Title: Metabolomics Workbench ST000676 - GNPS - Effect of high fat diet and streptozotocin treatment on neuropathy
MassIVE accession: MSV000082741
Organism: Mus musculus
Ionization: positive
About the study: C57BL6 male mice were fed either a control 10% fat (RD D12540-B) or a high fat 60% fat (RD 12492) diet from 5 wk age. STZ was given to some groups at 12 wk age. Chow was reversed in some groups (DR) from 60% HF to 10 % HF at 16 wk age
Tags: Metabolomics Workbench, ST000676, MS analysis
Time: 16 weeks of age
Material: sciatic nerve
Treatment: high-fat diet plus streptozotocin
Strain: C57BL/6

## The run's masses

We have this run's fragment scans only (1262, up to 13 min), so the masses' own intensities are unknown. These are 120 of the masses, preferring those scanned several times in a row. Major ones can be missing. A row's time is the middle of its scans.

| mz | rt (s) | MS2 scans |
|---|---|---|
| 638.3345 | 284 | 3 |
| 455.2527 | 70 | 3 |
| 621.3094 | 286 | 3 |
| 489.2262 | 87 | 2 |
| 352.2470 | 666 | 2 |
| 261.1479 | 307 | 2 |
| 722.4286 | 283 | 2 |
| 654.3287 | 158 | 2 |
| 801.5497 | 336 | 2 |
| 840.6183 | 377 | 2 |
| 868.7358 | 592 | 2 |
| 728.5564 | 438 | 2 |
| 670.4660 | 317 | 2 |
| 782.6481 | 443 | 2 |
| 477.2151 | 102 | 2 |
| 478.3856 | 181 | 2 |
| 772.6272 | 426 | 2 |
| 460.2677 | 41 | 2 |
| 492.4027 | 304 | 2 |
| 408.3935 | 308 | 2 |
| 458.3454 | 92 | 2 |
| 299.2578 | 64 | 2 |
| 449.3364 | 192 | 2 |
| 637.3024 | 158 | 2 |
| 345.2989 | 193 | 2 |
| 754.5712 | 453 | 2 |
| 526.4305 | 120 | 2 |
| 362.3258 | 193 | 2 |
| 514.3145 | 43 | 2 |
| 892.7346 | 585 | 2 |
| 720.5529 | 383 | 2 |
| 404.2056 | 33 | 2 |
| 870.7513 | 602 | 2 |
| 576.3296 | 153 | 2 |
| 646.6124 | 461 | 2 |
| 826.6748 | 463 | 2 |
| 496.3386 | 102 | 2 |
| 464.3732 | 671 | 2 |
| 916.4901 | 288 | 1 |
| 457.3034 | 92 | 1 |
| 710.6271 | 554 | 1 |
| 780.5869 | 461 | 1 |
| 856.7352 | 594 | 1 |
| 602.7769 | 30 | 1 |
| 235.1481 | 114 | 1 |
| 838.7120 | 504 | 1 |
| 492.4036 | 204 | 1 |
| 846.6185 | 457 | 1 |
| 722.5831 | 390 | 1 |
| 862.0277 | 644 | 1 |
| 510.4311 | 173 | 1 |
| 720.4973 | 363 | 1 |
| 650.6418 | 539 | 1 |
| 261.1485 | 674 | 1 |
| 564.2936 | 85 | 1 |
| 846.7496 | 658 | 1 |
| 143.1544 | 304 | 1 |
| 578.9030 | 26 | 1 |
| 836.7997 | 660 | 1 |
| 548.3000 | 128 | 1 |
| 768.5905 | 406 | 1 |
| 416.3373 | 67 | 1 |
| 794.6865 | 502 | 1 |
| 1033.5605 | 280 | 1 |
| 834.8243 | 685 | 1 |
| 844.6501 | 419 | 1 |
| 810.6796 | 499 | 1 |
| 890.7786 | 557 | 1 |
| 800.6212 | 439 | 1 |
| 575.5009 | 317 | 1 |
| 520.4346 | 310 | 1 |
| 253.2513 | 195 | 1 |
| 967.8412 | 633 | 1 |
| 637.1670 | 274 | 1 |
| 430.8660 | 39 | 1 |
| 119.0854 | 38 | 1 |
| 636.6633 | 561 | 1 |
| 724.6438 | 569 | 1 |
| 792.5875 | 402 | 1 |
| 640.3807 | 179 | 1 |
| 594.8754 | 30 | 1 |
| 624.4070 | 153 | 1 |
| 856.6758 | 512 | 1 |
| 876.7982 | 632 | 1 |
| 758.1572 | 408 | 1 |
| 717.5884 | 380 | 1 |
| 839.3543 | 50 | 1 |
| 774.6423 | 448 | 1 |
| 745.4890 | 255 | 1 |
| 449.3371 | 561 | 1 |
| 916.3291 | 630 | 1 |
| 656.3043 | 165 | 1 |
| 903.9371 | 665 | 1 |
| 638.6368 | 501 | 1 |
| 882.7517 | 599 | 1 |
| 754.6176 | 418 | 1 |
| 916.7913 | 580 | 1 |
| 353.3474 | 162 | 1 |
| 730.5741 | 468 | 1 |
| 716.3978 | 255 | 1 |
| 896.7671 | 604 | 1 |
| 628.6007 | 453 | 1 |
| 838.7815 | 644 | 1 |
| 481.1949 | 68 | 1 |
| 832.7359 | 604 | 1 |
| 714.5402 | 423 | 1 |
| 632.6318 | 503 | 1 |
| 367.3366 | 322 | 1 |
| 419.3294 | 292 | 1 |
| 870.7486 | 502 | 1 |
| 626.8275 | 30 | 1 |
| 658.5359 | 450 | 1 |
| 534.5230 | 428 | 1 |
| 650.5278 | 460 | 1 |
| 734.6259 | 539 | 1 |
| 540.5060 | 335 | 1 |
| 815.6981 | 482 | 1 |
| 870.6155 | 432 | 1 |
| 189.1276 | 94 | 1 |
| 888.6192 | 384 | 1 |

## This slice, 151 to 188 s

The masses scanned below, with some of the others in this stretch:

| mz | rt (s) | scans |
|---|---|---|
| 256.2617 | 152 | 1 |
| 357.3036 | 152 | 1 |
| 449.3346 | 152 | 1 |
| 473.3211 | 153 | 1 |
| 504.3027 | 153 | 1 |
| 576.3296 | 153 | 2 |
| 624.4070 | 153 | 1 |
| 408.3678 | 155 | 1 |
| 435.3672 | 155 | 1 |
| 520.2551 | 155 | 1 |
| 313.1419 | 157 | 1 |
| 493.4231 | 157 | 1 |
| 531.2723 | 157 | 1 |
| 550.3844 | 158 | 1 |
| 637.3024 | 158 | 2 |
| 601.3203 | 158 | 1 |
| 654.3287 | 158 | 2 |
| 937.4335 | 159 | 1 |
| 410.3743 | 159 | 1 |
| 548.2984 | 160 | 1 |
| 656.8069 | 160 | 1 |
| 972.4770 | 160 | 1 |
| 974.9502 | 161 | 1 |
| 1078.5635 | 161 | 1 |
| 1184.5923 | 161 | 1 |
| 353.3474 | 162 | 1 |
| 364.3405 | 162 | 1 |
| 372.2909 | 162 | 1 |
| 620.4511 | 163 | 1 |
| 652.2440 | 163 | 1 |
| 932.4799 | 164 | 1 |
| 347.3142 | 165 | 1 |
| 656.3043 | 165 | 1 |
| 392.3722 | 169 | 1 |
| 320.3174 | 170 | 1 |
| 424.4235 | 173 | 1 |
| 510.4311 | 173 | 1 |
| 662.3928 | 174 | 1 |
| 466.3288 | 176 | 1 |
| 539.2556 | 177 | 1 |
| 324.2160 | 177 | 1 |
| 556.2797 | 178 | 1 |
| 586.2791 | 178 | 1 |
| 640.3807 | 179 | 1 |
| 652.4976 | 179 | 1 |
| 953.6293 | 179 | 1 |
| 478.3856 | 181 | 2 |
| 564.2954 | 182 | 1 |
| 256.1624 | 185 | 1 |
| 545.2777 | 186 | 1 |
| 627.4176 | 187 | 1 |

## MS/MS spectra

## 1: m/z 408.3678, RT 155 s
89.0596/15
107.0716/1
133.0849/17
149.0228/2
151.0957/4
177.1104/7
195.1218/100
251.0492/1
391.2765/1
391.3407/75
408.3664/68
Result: Neutral losses: NH3 to 391.3407. Tentatively 2-[2-[2-(2-tetradecoxyethoxy)ethoxy]ethoxy]ethanol, CCCCCCCCCCCCCCOCCOCCOCCOCCO or a related isomer (C22H46O5, [M+NH4]+). Likely class: Organooxygen compounds.

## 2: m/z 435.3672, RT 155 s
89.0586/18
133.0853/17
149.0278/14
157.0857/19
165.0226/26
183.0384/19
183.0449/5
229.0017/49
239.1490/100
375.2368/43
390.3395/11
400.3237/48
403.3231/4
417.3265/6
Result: Tentatively CCCCCCCCCCCCCCOCCOCCOCCOCCOCCO or a related isomer (C24H50O6, [M+H]+).

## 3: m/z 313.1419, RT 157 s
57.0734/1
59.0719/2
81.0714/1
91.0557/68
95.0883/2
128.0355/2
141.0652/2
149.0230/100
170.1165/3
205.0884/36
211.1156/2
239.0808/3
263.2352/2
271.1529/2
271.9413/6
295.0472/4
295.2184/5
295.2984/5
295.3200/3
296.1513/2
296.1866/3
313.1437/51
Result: Best ion formula, uncertain: C19H21O4+. This ion alone may not settle the call.

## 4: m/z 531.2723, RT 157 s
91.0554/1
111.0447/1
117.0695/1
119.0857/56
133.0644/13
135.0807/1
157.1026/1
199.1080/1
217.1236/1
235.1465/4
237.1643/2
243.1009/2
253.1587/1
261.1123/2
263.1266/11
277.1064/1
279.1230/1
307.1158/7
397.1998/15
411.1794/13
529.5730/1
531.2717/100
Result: Best ion formula, uncertain: C33H39O6+. This ion alone may not settle the call.

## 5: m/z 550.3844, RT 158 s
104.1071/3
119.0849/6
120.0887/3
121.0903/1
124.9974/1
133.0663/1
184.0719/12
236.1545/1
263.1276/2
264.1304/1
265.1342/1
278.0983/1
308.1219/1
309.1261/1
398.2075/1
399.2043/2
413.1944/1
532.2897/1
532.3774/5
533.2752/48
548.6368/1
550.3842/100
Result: The ion is C28H57NO7P+.

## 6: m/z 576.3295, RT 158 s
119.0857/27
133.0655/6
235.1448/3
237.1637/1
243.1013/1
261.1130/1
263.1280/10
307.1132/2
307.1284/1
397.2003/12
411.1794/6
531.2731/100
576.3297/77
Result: Neutral losses: C2H7N to 531.2731. Small ions: 119.0857 C9H11+. Formula candidates: C28H51NO9P+, score 0.20. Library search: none.

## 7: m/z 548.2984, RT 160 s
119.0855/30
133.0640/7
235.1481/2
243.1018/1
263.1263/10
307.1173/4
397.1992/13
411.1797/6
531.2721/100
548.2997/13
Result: Neutral losses: NH3 to 531.2721. Ion C33H42NO6+, likely [M+NH4]+ of C33H38O6; structure open.

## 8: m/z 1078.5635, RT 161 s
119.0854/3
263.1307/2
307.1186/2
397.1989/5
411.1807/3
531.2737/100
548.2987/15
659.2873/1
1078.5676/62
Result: Elutes with scan 7, and together they fit one molecule, C33H38O6, as [M+NH4]+ there and [2M+NH4]+ here. So this ion is probably C66H80NO12+.

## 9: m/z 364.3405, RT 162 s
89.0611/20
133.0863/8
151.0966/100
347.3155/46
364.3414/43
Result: Neutral losses: NH3 to 347.3155. Assigned product ions: 347.3155 C20H43O4+, 151.0966 C6H15O4+. [M+NH4]+ of C20H42O4; probably 2-[2-(2-tetradecoxyethoxy)ethoxy]ethanol, CCCCCCCCCCCCCCOCCOCCOCCO or a near isomer. Likely class: Organooxygen compounds.

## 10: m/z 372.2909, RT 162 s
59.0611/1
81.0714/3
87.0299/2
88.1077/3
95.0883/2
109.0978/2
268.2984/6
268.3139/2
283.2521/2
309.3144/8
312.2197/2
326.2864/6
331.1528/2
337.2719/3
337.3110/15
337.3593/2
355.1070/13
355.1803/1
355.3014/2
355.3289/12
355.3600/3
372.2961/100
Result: Neutral losses: CH2O2 to 326.2864. Small ions: 59.0611 C2H7N2+. No formula scored well. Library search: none.

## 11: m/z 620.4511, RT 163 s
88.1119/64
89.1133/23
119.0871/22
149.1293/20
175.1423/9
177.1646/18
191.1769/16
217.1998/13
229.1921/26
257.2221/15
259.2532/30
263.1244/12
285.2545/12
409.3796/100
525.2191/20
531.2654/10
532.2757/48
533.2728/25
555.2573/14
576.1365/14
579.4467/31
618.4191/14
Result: Best ion formula, uncertain: C36H62NO7+. A better scan would help confirm this.

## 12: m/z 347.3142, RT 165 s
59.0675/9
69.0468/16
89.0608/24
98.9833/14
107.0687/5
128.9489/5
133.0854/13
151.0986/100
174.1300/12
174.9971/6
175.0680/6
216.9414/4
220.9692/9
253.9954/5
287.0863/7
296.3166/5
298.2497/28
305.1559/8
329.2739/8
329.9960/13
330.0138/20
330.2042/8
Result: Elutes with scan 9, and the two masses fit one molecule, C20H42O4, as [M+NH4]+ there and [M+H]+ here. The ion is then C20H43O4+.

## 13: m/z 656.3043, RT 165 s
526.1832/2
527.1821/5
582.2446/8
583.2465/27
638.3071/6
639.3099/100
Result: Formula only (level 4): C34H38FN9O4, [M+H]+.

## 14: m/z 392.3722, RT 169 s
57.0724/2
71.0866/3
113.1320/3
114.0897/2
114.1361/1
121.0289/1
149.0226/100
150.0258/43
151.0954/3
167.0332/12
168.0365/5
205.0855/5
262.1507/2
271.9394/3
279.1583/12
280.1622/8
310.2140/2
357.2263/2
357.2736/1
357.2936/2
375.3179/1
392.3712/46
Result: Best ion formula, uncertain: C22H50NO4+. This spectrum alone may not be enough to confirm it.

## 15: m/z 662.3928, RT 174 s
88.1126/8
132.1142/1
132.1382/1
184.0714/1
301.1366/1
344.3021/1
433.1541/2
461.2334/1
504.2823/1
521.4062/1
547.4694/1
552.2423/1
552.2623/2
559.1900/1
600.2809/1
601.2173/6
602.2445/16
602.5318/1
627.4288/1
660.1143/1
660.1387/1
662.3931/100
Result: Small ions: 132.1382 C7H18NO+, 88.1126 C5H14N+. No formula scored well. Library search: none.

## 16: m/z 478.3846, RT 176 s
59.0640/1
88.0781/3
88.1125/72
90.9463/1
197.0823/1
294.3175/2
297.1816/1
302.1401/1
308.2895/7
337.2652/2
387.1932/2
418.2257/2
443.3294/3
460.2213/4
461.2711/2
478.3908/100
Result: Best ion formula, uncertain: C29H52NO4+. A better scan would help confirm this.

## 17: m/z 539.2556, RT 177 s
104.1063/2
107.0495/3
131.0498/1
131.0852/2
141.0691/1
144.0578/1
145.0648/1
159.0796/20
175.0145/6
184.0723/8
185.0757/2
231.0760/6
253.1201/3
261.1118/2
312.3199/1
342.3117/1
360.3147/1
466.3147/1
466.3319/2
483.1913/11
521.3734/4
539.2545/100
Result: Small ions: 131.0852 C10H11+, 107.0495 C7H7O+, 104.1063 C5H14NO+. No formula scored well. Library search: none.

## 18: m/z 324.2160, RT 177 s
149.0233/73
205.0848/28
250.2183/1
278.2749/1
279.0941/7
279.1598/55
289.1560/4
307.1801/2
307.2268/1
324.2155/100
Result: Neutral losses: C2H7N to 279.1598. The ion is C18H30NO4+. A better scan would help confirm this.

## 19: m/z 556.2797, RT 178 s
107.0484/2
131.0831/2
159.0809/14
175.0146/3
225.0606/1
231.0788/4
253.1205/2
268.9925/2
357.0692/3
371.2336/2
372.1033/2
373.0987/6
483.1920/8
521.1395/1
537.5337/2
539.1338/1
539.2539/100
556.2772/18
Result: Neutral losses: NH3 to 539.2539. Formula candidates: C30H42N3O5S+, score 0.16. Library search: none.

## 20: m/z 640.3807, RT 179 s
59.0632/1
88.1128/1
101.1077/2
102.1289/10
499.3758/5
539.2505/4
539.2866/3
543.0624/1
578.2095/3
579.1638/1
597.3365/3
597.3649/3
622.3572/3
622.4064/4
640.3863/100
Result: Small ions: 101.1077 C5H13N2+, 88.1128 C5H14N+. No formula scored well. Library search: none.

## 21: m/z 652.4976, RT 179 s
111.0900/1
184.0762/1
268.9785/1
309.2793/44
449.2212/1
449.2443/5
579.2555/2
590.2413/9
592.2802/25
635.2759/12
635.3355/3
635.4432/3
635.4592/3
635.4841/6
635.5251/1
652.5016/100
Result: The ion is C34H70NO10+. A better scan would help confirm this.

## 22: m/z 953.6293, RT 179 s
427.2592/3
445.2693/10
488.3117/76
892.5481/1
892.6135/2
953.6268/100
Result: Tentatively the lipid LPE O-18:1 (C23H48NO6P, [2M+Na]+). This ion alone may not settle the call.

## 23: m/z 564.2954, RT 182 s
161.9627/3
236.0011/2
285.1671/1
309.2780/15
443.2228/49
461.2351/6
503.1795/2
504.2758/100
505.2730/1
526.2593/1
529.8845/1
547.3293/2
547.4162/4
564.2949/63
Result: Neutral losses: C2H4O2 to 504.2758. Formula candidates: C30H46NO7S+, score 0.10. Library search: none.

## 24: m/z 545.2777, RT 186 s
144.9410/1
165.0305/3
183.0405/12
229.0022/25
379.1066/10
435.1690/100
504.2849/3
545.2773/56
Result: C27H47O7P2+ fits the precursor's mass; [M+H]+ of C27H46O7P2. Structure not assigned.

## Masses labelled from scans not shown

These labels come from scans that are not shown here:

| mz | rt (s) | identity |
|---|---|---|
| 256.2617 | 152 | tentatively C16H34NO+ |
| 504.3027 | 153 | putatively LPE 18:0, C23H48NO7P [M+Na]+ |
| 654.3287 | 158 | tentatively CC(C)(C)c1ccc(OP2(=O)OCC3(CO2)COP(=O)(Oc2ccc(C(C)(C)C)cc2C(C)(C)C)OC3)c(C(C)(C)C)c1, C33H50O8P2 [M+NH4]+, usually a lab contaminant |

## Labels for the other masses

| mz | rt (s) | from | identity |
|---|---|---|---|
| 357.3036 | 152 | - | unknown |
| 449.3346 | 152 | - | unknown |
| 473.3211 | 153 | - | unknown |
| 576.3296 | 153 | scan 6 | unknown |
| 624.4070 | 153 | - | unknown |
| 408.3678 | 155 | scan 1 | tentatively 2-[2-[2-(2-tetradecoxyethoxy)ethoxy]ethoxy]ethanol or an isomer, C22H46O5 [M+NH4]+, usually a lab contaminant |
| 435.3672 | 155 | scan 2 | tentatively CCCCCCCCCCCCCCOCCOCCOCCOCCOCCO or an isomer, C24H50O6 [M+H]+, usually a lab contaminant |
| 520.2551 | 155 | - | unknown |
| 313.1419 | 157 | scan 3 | tentatively C19H21O4+ |
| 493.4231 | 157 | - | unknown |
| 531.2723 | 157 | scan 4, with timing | probably [M+H]+ of the molecule that gives 548.2984 (C33H38O6) |
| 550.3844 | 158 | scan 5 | probably C28H57NO7P+ |
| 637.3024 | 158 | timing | probably [M+H]+ of the molecule that gives 654.3287 (C33H50O8P2), usually a lab contaminant |
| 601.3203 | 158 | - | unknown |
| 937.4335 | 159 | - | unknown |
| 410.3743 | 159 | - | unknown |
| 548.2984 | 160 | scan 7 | probably C33H38O6 [M+NH4]+ |
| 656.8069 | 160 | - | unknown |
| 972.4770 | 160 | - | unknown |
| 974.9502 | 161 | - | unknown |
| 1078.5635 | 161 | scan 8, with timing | probably [2M+NH4]+ of the molecule that gives 548.2984 (C33H38O6) |
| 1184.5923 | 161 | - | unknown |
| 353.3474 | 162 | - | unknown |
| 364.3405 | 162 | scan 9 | likely 2-[2-(2-tetradecoxyethoxy)ethoxy]ethanol or an isomer, C20H42O4 [M+NH4]+, usually a lab contaminant |
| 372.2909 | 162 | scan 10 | unknown |
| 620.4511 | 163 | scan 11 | tentatively C36H62NO7+ |
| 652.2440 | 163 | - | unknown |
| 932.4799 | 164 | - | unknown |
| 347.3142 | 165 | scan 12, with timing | probably [M+H]+ of the molecule that gives 364.3405 (likely 2-[2-(2-tetradecoxyethoxy)ethoxy]ethanol or an isomer), usually a lab contaminant |
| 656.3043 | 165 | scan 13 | probably C34H38FN9O4 [M+H]+ |
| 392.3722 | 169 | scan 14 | tentatively C22H50NO4+ |
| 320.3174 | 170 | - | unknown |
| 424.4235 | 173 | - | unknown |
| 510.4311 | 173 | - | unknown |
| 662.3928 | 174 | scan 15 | unknown |
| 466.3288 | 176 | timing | probably [M+H]+ of the molecule that gives 953.6293 (tentatively LPE O-18:1) |
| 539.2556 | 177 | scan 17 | unknown |
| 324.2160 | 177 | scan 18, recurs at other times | probably C18H30NO4+ (perhaps background, or a peak's tail) |
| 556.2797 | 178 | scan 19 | unknown |
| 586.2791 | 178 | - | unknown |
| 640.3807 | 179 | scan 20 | unknown |
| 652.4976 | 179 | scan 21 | probably C34H70NO10+ |
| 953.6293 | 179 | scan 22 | tentatively LPE O-18:1, C23H48NO6P [2M+Na]+ |
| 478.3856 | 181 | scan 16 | tentatively C29H52NO4+ |
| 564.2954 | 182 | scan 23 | unknown |
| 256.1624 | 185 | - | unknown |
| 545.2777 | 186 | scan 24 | probably C27H46O7P2 [M+H]+ |
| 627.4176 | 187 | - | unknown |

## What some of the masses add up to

- At 158 s, 2 masses probably come from one molecule, tentatively CC(C)(C)c1ccc(OP2(=O)OCC3(CO2)COP(=O)(Oc2ccc(C(C)(C)C)cc2C(C)(C)C)OC3)c(C(C)(C)C)c1 (C33H50O8P2), usually a lab contaminant: 654.3287 [M+NH4]+ and 637.3024 [M+H]+.
- At 160 s, 3 masses probably come from one molecule, C33H38O6: 548.2984 [M+NH4]+, 531.2723 [M+H]+ and 1078.5635 [2M+NH4]+.
- At 162 s, 2 masses probably come from one molecule, likely 2-[2-(2-tetradecoxyethoxy)ethoxy]ethanol or an isomer (C20H42O4), usually a lab contaminant: 364.3405 [M+NH4]+ and 347.3142 [M+H]+.
- At 179 s, 2 masses probably come from one molecule, tentatively LPE O-18:1 (C23H48NO6P): 953.6293 [2M+Na]+ and 466.3288 [M+H]+.